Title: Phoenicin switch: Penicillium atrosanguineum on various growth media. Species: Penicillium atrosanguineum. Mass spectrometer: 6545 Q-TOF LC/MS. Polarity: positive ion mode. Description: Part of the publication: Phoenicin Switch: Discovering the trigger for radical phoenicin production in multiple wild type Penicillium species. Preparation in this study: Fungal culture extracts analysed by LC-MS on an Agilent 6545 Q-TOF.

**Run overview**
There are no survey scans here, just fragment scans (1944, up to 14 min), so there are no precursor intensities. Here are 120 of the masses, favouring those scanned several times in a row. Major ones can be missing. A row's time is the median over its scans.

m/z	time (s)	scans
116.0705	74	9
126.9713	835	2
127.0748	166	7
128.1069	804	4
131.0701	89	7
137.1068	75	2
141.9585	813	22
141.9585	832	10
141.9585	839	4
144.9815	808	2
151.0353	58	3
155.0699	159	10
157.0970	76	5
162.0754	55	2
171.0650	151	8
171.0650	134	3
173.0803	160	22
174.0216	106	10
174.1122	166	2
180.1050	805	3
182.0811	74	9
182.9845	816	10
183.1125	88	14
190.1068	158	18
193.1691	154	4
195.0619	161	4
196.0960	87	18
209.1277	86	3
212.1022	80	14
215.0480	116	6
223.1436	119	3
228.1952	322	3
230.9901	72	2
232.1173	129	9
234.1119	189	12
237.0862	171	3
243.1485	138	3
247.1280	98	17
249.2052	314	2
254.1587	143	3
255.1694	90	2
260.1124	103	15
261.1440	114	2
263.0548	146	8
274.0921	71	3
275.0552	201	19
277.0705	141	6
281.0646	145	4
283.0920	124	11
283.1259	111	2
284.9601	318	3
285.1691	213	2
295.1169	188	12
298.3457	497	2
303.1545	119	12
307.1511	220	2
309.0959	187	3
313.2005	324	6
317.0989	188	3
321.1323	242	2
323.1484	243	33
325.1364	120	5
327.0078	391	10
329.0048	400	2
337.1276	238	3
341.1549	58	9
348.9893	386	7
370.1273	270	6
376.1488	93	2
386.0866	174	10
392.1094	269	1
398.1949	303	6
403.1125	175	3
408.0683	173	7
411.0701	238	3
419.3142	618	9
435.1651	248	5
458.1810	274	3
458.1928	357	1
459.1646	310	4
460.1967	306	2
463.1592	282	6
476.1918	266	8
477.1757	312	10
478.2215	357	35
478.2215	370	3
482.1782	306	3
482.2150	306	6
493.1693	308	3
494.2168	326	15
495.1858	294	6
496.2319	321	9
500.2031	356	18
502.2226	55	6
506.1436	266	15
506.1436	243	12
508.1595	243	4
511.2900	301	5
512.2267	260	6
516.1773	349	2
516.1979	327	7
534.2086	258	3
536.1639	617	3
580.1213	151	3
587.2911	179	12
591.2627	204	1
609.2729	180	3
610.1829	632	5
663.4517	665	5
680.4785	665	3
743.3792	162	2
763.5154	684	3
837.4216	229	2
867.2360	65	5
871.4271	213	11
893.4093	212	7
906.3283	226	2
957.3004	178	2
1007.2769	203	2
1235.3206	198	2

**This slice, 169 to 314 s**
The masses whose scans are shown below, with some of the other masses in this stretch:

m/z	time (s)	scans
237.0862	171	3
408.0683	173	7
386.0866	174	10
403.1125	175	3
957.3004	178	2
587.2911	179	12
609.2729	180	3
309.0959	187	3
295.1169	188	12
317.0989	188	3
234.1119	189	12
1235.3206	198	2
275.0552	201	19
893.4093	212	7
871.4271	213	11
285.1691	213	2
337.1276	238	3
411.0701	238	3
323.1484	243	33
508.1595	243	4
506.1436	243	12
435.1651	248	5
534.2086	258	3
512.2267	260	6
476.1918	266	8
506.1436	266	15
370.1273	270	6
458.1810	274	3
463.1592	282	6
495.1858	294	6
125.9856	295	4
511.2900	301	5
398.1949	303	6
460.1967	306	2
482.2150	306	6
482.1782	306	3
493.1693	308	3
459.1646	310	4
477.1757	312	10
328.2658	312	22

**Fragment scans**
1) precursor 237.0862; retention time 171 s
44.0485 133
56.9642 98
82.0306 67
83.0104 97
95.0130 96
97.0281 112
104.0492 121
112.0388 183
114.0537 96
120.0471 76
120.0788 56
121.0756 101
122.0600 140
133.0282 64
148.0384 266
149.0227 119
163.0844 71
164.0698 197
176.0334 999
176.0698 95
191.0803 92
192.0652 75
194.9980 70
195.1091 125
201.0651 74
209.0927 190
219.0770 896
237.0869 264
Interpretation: C11H13N2O4+; most likely C11H12N2O4 as [M+H]+. No structure assigned. Confidence 0.78.
Annotated peaks: 44.0485 C2H6N+; 95.0130 C5H3O2+; 97.0281 C5H5O2+; 104.0492 C7H6N+; 112.0388 C5H6NO2+; 114.0537 C5H8NO2+; 121.0756 C7H9N2+; 122.0600 C7H8NO+; 133.0282 C8H5O2+; 148.0384 C8H6NO2+ (C3H7NO2 lost); 149.0227 C8H5O3+ (C3H8N2O lost); 164.0698 C9H10NO2+ (C2H3NO2 lost); 176.0334 C9H6NO3+ (C2H7NO lost); 176.0698 C10H10NO2+ (CH3NO2 lost); 191.0803 C10H11N2O2+ (CH2O2 lost); 192.0652 C10H10NO3+ (CH3NO lost); 201.0651 C11H9N2O2+ (2 H2O lost); 237.0869 C11H13N2O4+ (precursor)

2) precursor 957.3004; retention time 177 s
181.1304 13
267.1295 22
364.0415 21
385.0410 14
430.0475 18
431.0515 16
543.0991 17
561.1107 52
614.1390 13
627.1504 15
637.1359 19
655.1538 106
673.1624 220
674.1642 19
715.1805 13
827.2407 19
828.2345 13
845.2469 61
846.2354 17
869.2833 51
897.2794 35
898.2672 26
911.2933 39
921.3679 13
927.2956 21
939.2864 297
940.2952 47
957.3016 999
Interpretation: Neutral losses: CH2O2 to 911.2933, C2H4O2 to 897.2794.

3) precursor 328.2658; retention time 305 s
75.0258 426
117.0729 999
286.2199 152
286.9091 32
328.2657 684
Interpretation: Ranked ion formulas (unconfirmed): C19H38NOS+, score 0.21. Neutral losses: C3H6 to 286.2199.

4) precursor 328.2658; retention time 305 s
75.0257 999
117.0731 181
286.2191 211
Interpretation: Ranked ion formulas (unconfirmed): C19H38NOS+, score 0.35. Neutral losses: C3H6 to 286.2191.

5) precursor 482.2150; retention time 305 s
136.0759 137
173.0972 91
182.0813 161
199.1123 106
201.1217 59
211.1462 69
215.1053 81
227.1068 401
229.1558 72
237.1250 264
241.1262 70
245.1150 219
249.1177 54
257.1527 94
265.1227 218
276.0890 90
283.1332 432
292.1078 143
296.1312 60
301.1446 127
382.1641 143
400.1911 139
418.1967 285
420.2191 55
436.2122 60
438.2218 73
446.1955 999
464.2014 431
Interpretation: Ion formula probably C27H32NO7+. Confidence 0.67.
Annotated peaks: 136.0759 C8H10NO+; 182.0813 C9H12NO3+; 215.1053 C14H15O2+; 227.1068 C15H15O2+; 257.1527 C17H21O2+; 292.1078 C19H16O3+•; 301.1446 C21H19NO+•; 382.1641 C22H24NO5+; 418.1967 C23H30O7+•; 446.1955 C27H28NO5+ (2 H2O lost)

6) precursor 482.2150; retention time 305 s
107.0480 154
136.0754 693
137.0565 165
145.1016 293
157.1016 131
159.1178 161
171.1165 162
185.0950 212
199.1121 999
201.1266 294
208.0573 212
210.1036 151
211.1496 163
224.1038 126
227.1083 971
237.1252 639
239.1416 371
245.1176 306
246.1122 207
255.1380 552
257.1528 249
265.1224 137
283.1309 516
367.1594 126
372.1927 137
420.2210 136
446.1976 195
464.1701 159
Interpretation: C27H32NO7+; most likely C27H31NO7 as [M+H]+. No structure assigned.

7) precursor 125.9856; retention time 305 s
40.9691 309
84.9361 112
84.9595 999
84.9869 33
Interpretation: Likely inorganic or metal-containing ion. Confidence 0.80.

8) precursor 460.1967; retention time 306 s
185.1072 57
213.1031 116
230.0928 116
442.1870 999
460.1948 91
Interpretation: C25H26N5O4+; most likely C25H25N5O4 as [M+H]+. No structure assigned. Confidence 0.79. Class: Diazanaphthalenes.
Possible structures for C25H25N5O4 [M+H]+ (probability): CC1NC(=O)C(CC2(O)c3ccccc3N3C(=O)C(C)(C)NC32)n2c1nc1ccccc1c2=O 23%; CCC1NC2N(C1=O)c1ccccc1C2(O)CC1C(=O)NC(C)c2nc3ccccc3c(=O)n21 (in silico) 9%; something else 68%
Annotated peaks: 185.1072 C12H13N2+; 230.0928 C14H14O3+•; 442.1870 C25H24N5O3+ (H2O lost); 460.1948 C25H26N5O4+ (precursor)

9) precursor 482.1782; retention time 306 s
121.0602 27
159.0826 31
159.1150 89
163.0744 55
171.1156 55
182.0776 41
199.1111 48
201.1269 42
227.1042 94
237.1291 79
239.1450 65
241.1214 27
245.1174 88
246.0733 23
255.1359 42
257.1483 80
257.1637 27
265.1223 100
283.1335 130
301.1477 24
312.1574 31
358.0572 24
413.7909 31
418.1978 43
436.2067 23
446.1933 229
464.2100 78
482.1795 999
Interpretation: Comes out with scan 8, and together they fit one molecule, C25H25N5O4, as [M+H]+ there and [M+Na]+ here. The ion is then C25H25N5NaO4+.
Annotated peaks: 121.0602 C3H9N2O3+; 163.0744 C10H11O2+; 171.1156 C13H15+; 182.0776 C7H13NNaO3+; 199.1111 C14H15O+; 201.1269 C14H17O+; 227.1042 C13H16NaO2+; 241.1214 C16H17O2+; 245.1174 C16H16NNa+•; 255.1359 C15H17N3O+•; 257.1637 C16H21N2O+; 265.1223 C18H17O2+; 283.1335 C21H17N+•; 312.1574 C19H22NO3+; 482.1795 C25H25N5NaO4+ (precursor)

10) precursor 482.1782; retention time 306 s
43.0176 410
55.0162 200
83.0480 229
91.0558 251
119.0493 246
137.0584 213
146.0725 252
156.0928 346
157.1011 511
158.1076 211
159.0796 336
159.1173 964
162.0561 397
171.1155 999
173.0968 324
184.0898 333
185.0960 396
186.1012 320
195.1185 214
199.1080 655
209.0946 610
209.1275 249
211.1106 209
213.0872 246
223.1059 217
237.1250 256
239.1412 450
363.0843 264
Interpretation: Comes out with scan 8, and together they fit one molecule, C25H25N5O4, as [M+H]+ there and [M+Na]+ here. That would make the ion C25H25N5NaO4+.
Annotated peaks: 43.0176 C2H3O+; 83.0480 C5H7O+; 119.0493 C8H7O+; 137.0584 C8H9O2+; 146.0725 C10H10O+•; 156.0928 C12H12+•; 157.1011 C12H13+; 158.1076 C12H14+•; 159.0796 C11H11O+; 171.1155 C13H15+; 185.0960 C13H13O+; 186.1012 C11H12N3+; 199.1080 C12H16NaO+; 209.0946 C15H13O+; 209.1275 C11H17N2O2+; 211.1106 C15H15O+; 223.1059 C9H13N5O2+•; 363.0843 C20H12N4NaO2+

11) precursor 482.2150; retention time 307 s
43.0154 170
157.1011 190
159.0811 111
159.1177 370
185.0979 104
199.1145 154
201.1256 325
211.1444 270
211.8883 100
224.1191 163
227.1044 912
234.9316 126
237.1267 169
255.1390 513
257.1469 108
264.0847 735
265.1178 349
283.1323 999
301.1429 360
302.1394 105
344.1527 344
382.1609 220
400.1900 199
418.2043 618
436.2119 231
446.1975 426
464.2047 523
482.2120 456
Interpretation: Ion formula probably C27H32NO7+. A better scan would help confirm this.

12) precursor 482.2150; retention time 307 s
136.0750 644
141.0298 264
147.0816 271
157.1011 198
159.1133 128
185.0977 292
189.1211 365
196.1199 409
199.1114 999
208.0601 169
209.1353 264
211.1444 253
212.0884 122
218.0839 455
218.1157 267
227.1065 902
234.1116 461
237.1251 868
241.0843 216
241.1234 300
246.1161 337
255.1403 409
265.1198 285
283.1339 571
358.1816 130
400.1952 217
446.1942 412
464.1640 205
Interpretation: Ion formula probably C27H32NO7+. A better scan would help confirm this.

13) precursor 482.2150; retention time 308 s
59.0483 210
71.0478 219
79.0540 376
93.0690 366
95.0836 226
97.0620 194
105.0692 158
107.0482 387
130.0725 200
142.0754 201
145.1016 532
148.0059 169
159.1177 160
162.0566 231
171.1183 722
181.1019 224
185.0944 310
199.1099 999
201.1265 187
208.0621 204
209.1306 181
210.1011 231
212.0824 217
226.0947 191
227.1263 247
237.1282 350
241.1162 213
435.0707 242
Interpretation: Composition C27H32NO7+; not identified further. A better scan would help confirm this.

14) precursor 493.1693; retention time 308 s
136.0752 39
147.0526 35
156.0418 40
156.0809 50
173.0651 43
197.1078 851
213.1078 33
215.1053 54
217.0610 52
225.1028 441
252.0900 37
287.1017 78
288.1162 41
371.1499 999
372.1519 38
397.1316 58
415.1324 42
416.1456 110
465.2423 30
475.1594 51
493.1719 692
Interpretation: C25H25N4O7+; most likely C25H24N4O7 as [M+H]+. No structure assigned.

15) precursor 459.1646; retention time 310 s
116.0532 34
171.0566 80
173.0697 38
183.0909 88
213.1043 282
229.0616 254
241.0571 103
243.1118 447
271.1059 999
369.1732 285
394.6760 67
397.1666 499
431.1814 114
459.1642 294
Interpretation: Composition C25H23N4O5+; not identified further. Another ion of the same compound would help confirm this.

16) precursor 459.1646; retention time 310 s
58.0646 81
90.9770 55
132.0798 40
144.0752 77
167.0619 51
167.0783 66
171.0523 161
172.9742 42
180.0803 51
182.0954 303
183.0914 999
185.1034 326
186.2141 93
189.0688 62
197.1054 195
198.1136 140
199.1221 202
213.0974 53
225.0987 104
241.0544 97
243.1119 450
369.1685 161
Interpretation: C25H23N4O5+; most likely C25H22N4O5 as [M+H]+. No structure assigned. Confidence 0.71.
Possible structures (probability): CC(=O)c1nc2ccccc2c(=O)n1C1CC2(OC1=O)c1ccccc1N1C(=O)C(C)(C)NC12 as [M+H]+ 18%; CC(=O)N1C2N(C(=O)C1(C)C)c1ccccc1C21CC(n2cnc3ccccc3c2=O)C(=O)O1 as [M+H]+ (in silico) 5%; CC(=O)c1nc2ccccc2c(=O)n1C(CC1(O)c2ccccc2N2C(=O)C(C)(C)NC21)C(=O)O as [M+H-H2O]+ 4%; something else 73%
Annotated peaks: 58.0646 C3H8N+; 132.0798 C9H10N+; 171.0523 C7H9NO4+•; 180.0803 C13H10N+; 182.0954 C13H12N+; 183.0914 C12H11N2+; 185.1034 C7H13N4O2+; 189.0688 C15H9+; 198.1136 C13H14N2+•; 199.1221 C13H15N2+; 213.0974 C8H13N4O3+; 225.0987 C11H15NO4+•; 243.1119 C14H15N2O2+; 369.1685 C23H21N4O+ (C2H2O4 lost)

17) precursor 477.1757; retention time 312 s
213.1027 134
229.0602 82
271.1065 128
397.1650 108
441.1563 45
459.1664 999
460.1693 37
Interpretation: C25H25N4O6+; most likely C25H24N4O6 as [M+H]+. No structure assigned.

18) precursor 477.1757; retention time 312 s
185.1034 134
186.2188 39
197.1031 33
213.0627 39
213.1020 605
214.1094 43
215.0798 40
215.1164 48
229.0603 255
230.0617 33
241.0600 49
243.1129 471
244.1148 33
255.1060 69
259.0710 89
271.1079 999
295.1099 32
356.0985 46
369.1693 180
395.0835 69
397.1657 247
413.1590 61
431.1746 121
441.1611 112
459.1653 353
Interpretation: C25H25N4O6+; most likely C25H24N4O6 as [M+H]+. No structure assigned. Confidence 0.98. Class: Carboxylic acids and derivatives.
Possible structures for C25H24N4O6 [M+H]+ (probability): CC(=O)c1nc2ccccc2c(=O)n1C(CC1(O)c2ccccc2N2C(=O)C(C)(C)NC21)C(=O)O 23%; something else 77%
Annotated peaks: 185.1034 C7H13N4O2+; 213.1020 C13H13N2O+; 215.0798 C12H11N2O2+; 215.1164 C13H15N2O+; 229.0603 C12H9N2O3+; 241.0600 C13H9N2O3+; 259.0710 C13H11N2O4+; 397.1657 C24H21N4O2+ (CH4O4 lost); 413.1590 C24H21N4O3+ (CH2O2 + H2O lost); 459.1653 C25H23N4O5+ (H2O lost)

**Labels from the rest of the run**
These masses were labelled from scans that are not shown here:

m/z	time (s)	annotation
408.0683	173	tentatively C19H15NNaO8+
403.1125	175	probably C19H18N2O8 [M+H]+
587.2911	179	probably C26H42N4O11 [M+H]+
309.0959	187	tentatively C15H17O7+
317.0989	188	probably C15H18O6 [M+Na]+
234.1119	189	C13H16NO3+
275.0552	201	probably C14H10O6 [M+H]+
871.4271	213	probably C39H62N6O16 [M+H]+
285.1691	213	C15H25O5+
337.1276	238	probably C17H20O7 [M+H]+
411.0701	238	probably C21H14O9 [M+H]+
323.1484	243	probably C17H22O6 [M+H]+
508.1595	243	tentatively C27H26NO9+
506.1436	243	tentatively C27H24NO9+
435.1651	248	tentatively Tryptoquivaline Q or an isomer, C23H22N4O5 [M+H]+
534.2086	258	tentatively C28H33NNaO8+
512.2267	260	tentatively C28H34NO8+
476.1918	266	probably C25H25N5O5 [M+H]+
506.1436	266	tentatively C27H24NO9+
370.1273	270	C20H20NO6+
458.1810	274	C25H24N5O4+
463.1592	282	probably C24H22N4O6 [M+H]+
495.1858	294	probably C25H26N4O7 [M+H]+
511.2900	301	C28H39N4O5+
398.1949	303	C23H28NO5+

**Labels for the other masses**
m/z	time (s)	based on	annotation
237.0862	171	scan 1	probably C11H12N2O4 [M+H]+
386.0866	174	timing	probably [M+H-NH3]+ of the molecule that gives 403.1125 (C19H18N2O8)
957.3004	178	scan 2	unassigned
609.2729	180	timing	probably [M+Na]+ of the molecule that gives 587.2911 (C26H42N4O11)
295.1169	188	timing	probably [M+H]+ of the molecule that gives 317.0989 (C15H18O6)
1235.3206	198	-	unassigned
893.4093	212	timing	probably [M+Na]+ of the molecule that gives 871.4271 (C39H62N6O16)
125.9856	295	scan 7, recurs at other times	probably an inorganic or metal-containing ion (perhaps background, or a peak's tail)
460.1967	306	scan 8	probably C25H25N5O4 [M+H]+
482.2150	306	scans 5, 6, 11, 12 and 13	probably C27H31NO7 [M+H]+
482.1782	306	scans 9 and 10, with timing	probably [M+Na]+ of the molecule that gives 460.1967 (C25H25N5O4)
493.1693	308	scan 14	probably C25H24N4O7 [M+H]+
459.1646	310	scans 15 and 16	probably C25H22N4O5 [M+H]+
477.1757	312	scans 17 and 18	probably C25H24N4O6 [M+H]+
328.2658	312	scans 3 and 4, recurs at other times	unassigned (perhaps background, or a peak's tail)

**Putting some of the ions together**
- At 175 s, 2 masses probably come from one molecule, C19H18N2O8: 403.1125 [M+H]+ and 386.0866 [M+H-NH3]+.
- At 179 s, 2 masses probably come from one molecule, C26H42N4O11: 587.2911 [M+H]+ and 609.2729 [M+Na]+.
- At 188 s, 2 masses probably come from one molecule, C15H18O6: 317.0989 [M+Na]+ and 295.1169 [M+H]+.
- At 213 s, 2 masses probably come from one molecule, C39H62N6O16: 871.4271 [M+H]+ and 893.4093 [M+Na]+.
- At 306 s, 2 masses probably come from one molecule, C25H25N5O4: 460.1967 [M+H]+ and 482.1782 [M+Na]+.